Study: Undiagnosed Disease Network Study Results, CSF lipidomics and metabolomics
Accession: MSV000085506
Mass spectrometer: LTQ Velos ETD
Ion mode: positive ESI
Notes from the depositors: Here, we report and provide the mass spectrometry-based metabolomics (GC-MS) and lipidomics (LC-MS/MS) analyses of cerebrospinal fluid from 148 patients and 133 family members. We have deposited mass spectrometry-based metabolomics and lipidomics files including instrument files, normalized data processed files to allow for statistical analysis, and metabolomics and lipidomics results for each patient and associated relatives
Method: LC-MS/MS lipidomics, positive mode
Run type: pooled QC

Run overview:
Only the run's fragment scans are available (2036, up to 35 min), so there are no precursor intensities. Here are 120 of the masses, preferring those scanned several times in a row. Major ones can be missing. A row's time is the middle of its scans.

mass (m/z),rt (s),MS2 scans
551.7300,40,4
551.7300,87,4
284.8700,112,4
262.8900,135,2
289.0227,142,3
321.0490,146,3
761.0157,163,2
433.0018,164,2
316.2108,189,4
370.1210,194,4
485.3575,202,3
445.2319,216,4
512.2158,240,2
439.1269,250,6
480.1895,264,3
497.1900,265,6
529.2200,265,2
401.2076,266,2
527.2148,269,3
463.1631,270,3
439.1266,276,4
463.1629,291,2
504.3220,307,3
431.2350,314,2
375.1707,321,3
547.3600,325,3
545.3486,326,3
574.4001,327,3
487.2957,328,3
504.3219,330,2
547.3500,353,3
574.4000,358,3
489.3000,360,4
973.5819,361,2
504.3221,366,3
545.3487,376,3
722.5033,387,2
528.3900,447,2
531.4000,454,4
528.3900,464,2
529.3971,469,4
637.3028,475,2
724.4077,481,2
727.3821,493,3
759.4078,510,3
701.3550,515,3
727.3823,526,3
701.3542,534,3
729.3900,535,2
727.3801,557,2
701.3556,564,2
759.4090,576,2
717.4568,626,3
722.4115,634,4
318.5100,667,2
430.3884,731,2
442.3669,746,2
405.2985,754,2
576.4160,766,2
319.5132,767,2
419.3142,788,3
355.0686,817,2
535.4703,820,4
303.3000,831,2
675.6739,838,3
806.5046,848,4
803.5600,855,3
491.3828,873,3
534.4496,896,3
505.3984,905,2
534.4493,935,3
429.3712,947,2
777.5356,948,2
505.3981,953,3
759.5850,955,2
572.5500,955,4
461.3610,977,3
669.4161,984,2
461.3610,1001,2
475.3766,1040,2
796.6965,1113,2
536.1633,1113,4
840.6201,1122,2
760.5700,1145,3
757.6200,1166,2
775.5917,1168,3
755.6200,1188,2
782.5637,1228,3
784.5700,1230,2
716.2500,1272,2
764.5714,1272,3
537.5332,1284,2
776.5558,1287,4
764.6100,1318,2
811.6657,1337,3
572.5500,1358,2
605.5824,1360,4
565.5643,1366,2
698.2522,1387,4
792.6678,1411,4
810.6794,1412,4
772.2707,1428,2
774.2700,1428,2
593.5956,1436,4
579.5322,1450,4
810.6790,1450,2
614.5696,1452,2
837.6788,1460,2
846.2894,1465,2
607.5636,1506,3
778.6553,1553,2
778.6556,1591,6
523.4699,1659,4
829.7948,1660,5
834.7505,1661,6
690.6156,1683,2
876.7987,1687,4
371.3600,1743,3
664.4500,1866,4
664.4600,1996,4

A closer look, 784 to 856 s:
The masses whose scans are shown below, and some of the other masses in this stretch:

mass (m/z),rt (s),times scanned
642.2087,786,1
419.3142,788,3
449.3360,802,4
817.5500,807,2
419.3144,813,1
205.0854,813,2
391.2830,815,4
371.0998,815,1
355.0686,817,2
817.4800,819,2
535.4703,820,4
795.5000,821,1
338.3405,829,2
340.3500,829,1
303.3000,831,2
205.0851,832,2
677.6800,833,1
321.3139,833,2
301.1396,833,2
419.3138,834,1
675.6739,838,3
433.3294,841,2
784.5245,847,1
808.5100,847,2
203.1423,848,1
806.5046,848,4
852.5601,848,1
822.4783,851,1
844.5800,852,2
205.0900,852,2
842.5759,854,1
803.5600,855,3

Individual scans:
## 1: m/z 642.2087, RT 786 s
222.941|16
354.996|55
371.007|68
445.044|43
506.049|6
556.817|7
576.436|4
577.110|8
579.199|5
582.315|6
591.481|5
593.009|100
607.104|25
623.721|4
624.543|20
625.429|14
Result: Reads as siloxane background ion. This scan alone may not settle the call. (p = 0.93)

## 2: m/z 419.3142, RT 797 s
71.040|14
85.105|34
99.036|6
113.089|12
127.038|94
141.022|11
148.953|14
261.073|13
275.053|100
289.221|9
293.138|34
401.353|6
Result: The ion is C26H43O4+. This scan alone may not settle the call. Some main peaks are unassigned, so the spectrum may be mixed.

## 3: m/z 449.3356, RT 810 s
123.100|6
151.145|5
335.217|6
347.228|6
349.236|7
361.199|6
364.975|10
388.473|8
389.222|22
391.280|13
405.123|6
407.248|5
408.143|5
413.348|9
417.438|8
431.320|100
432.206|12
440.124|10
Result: Best ion formula, uncertain: C26H45N2O4+.

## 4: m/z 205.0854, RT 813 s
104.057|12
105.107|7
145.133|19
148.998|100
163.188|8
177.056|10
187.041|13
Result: Best ion formula, uncertain: C12H13O3+. This scan alone may not settle the call. Some main peaks are unassigned, so the spectrum may be mixed.

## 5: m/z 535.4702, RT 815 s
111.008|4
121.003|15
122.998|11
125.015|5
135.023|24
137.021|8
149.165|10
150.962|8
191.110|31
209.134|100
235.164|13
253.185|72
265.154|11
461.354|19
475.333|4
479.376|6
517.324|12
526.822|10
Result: The ion is C34H63O4+. This scan alone may not settle the call.

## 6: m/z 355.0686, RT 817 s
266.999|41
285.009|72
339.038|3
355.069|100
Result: Reads as siloxane background ion. (p = 0.95)

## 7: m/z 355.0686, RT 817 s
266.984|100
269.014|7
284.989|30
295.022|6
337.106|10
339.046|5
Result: Reads as siloxane background ion. This scan alone may not settle the call. (p = 0.93)

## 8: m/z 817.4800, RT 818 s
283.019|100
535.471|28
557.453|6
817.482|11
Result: Likely formula C40H75O13P ([M+Na]+, ion C40H75NaO13P+). (p = 0.98).
Assigned peaks:
283.019: C6H13NaO9P+
535.471: C34H63O4+
817.482: precursor

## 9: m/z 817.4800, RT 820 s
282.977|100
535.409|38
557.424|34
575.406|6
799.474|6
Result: The ion is C40H75NaO13P+. This scan alone may not settle the call.

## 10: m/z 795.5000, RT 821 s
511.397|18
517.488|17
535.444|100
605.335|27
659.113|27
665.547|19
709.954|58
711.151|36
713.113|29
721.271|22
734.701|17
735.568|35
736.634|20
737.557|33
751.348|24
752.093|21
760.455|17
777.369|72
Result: Comes out with scan 8, and together they fit one molecule, C40H75O13P, as [M+Na]+ there and [M+H]+ here. So this ion is probably C40H76O13P+.

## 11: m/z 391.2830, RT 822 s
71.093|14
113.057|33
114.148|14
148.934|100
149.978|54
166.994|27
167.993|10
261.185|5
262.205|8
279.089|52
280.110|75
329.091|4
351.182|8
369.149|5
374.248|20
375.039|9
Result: Best ion formula, uncertain: C24H39O4+. Some main peaks are unassigned, so the spectrum may be mixed.

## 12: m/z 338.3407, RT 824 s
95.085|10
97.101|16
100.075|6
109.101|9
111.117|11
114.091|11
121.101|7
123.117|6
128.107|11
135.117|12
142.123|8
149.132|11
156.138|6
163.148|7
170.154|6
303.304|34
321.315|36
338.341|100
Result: FA 22:1 amide, C22H43NO, [M+H]+ (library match).
Assigned peaks:
97.101: C7H13+
109.101: C8H13+
111.117: C8H15+
114.091: C6H12NO+
121.101: C9H13+
123.117: C9H15+
128.107: C7H14NO+
135.117: C10H15+
142.123: C8H16NO+
149.132: C11H17+
156.138: C9H18NO+
163.148: C12H19+
170.154: C10H20NO+
303.304: C22H39+ (loss of H2O + NH3)
321.315: C22H41O+ (loss of NH3)
338.341: precursor

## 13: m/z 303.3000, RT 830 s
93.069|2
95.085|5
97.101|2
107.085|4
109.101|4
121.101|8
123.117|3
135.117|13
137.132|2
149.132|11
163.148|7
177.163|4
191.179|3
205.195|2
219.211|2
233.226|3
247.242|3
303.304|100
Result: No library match. Tentative formulas, best first: C17H39N2O2+, score 0.15. Fragments with one fitting formula: 97.101 C7H13+, 95.085 C7H11+, 93.069 C7H9+.

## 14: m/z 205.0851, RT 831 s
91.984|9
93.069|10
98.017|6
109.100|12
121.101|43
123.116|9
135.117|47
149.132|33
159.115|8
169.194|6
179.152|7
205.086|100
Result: The ion is C12H13O3+. This scan alone may not settle the call.

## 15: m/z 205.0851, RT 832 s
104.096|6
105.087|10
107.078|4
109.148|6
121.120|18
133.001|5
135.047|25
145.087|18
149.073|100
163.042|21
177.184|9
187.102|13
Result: Best ion formula, uncertain: C12H13O3+. This scan alone may not settle the call. Some main peaks are unassigned, so the spectrum may be mixed.

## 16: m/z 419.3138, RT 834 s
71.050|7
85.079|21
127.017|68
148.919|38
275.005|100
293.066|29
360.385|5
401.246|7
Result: The ion is C26H43O4+. This scan alone may not settle the call. Some main peaks are unassigned, so the spectrum may be mixed.

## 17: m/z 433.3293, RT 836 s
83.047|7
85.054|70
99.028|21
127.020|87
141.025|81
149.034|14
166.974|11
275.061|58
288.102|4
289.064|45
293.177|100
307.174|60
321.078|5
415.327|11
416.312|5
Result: Best ion formula, uncertain: C27H45O4+. This scan alone may not settle the call. Some main peaks are unassigned, so the spectrum may be mixed.

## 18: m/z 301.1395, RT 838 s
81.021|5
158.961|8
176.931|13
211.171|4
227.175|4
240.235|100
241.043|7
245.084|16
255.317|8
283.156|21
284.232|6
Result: The ion is C16H22NaO4+. This ion alone may not settle the call.

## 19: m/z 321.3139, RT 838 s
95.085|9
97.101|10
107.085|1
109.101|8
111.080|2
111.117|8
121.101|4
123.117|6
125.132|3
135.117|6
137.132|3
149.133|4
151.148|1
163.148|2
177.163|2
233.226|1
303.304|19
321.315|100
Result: This mass peaks at the same time as that of scan 12, and the two masses fit one molecule, C22H43NO, as [M+H]+ there and [M+H-NH3]+ here. That would make the ion C22H41O+.
Assigned peaks:
95.085: C7H11+
97.101: C7H13+
107.085: C8H11+
109.101: C8H13+
111.080: C7H11O+
111.117: C8H15+
121.101: C9H13+
123.117: C9H15+
125.132: C9H17+
135.117: C10H15+
137.132: C10H17+
149.133: C11H17+
151.148: C11H19+
163.148: C12H19+
177.163: C13H21+
233.226: C17H29+ (loss of C5H12O)
303.304: C22H39+ (loss of H2O)
321.315: precursor

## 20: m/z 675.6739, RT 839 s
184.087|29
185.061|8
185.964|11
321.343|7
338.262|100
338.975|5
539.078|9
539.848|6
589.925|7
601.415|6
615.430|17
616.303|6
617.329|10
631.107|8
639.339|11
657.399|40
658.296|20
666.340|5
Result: The ion is C44H87N2O2+. This scan alone may not settle the call.

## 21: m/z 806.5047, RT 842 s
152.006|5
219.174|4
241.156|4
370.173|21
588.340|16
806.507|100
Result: Tentatively CC(C)Cc1cc(Cn2c(=O)n(Cc3cc(CC(C)C)c(O)c(C(C)(C)C)c3)c(=O)n(Cc3cc(CC(C)C)c(O)c(C(C)(C)C)c3)c2=O)cc(C(C)(C)C)c1O or a related isomer (C48H69N3O6, [M+Na]+). (p = 0.51).
Assigned peaks:
152.006: C3H3N3NaO3+
219.174: C15H23O+
241.156: C15H22NaO+
370.173: C18H25N3NaO4+
806.507: precursor

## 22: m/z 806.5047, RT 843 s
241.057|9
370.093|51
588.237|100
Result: Best ion formula, uncertain: C48H69N3NaO6+. This scan alone may not settle the call.

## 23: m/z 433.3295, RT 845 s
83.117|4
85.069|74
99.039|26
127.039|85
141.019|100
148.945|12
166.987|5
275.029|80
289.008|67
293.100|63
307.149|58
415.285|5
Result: Best ion formula, uncertain: C27H45O4+. This scan alone may not settle the call. Some main peaks are unassigned, so the spectrum may be mixed.

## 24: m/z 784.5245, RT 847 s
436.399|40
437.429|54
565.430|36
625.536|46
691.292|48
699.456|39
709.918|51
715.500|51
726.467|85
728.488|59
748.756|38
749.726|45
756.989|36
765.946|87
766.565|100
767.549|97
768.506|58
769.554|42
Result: Comes out with scan 21, and together they fit one molecule, C48H69N3O6, as [M+Na]+ there and [M+H]+ here. The ion is then C48H70N3O6+.

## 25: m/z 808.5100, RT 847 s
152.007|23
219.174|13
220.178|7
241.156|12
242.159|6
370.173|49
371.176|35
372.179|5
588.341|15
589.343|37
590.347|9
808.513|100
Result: Best ion formula, uncertain: C48H69N3NaO6+. The selected precursor is its M+2 isotope peak. (p = 0.61)

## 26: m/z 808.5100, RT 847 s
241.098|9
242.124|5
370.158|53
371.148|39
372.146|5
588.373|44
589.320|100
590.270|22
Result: Best ion formula, uncertain: C48H69N3NaO6+. The selected precursor is its M+2 isotope peak.

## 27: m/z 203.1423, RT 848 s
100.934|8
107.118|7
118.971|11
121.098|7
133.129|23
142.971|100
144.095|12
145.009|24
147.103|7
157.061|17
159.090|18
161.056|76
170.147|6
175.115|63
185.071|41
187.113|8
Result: Best ion formula, uncertain: C14H19O+. This scan alone may not settle the call. Some main peaks are unassigned, so the spectrum may be mixed.

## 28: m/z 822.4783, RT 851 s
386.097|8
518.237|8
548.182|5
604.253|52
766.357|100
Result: Appears at about the same time as scan 21, and the two masses fit one molecule, C48H69N3O6, as [M+Na]+ there and [M+K]+ here. The ion is then C48H69KN3O6+.

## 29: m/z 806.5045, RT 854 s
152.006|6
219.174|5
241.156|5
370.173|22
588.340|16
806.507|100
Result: Tentatively CC(C)Cc1cc(Cn2c(=O)n(Cc3cc(CC(C)C)c(O)c(C(C)(C)C)c3)c(=O)n(Cc3cc(CC(C)C)c(O)c(C(C)(C)C)c3)c2=O)cc(C(C)(C)C)c1O or a related isomer (C48H69N3O6, [M+Na]+). (p = 0.51).
Assigned peaks:
152.006: C3H3N3NaO3+
219.174: C15H23O+
241.156: C15H22NaO+
370.173: C18H25N3NaO4+
806.507: precursor

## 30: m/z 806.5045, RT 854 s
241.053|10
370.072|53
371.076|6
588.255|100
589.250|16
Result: Best ion formula, uncertain: C48H69N3NaO6+. This scan alone may not settle the call. Some main peaks are unassigned, so the spectrum may be mixed.

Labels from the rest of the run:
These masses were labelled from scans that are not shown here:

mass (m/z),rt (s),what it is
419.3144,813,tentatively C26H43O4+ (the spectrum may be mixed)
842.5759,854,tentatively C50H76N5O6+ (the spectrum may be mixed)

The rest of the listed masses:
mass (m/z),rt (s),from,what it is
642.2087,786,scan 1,probably a siloxane background ion
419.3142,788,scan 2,probably C26H43O4+ (the spectrum may be mixed)
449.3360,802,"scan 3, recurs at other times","tentatively C26H45N2O4+ (perhaps background, or a peak's tail)"
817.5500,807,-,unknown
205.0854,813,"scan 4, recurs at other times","tentatively C12H13O3+ (the spectrum may be mixed) (perhaps background, or a peak's tail)"
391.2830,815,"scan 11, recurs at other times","tentatively C24H39O4+ (the spectrum may be mixed) (perhaps background, or a peak's tail)"
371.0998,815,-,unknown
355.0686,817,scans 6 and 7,probably a siloxane background ion
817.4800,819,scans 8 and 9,probably C40H75O13P [M+Na]+
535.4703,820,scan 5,probably C34H63O4+
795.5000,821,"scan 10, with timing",probably [M+H]+ of the molecule that gives 817.4800 (C40H75O13P)
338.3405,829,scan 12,"putatively FA 22:1 amide, C22H43NO [M+H]+, usually a lab contaminant"
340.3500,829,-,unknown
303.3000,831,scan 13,unknown
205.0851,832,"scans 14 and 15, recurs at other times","probably C12H13O3+ (perhaps background, or a peak's tail)"
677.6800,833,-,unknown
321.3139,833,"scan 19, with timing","probably [M+H-NH3]+ of the molecule that gives 338.3405 (putatively FA 22:1 amide), usually a lab contaminant"
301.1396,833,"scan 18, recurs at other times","probably C16H22NaO4+ (perhaps background, or a peak's tail)"
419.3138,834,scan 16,probably C26H43O4+ (the spectrum may be mixed)
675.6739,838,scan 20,probably C44H87N2O2+
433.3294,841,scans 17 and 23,tentatively C27H45O4+ (the spectrum may be mixed)
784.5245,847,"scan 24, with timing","probably [M+H]+ of the molecule that gives 806.5046 (C48H69N3O6), usually a lab contaminant"
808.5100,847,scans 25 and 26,perhaps an isotope peak of C48H69N3NaO6+
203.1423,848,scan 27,tentatively C14H19O+ (the spectrum may be mixed)
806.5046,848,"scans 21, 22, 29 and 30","tentatively CC(C)Cc1cc(Cn2c(=O)n(Cc3cc(CC(C)C)c(O)c(C(C)(C)C)c3)c(=O)n(Cc3cc(CC(C)C)c(O)c(C(C)(C)C)c3)c2=O)cc(C(C)(C)C)c1O or an isomer, C48H69N3O6 [M+Na]+, usually a lab contaminant"
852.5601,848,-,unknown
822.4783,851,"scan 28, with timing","probably [M+K]+ of the molecule that gives 806.5046 (C48H69N3O6), usually a lab contaminant"
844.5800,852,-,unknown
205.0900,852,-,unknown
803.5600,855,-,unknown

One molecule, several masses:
- At 819 s, 2 masses probably come from one molecule, C40H75O13P: 817.4800 [M+Na]+ and 795.5000 [M+H]+.
- At 829 s, 2 masses probably come from one molecule, putatively FA 22:1 amide (C22H43NO), usually a lab contaminant: 338.3405 [M+H]+ and 321.3139 [M+H-NH3]+.
- At 848 s, 3 masses probably come from one molecule, tentatively CC(C)Cc1cc(Cn2c(=O)n(Cc3cc(CC(C)C)c(O)c(C(C)(C)C)c3)c(=O)n(Cc3cc(CC(C)C)c(O)c(C(C)(C)C)c3)c2=O)cc(C(C)(C)C)c1O or an isomer (C48H69N3O6), usually a lab contaminant: 806.5046 [M+Na]+, 784.5245 [M+H]+ and 822.4783 [M+K]+.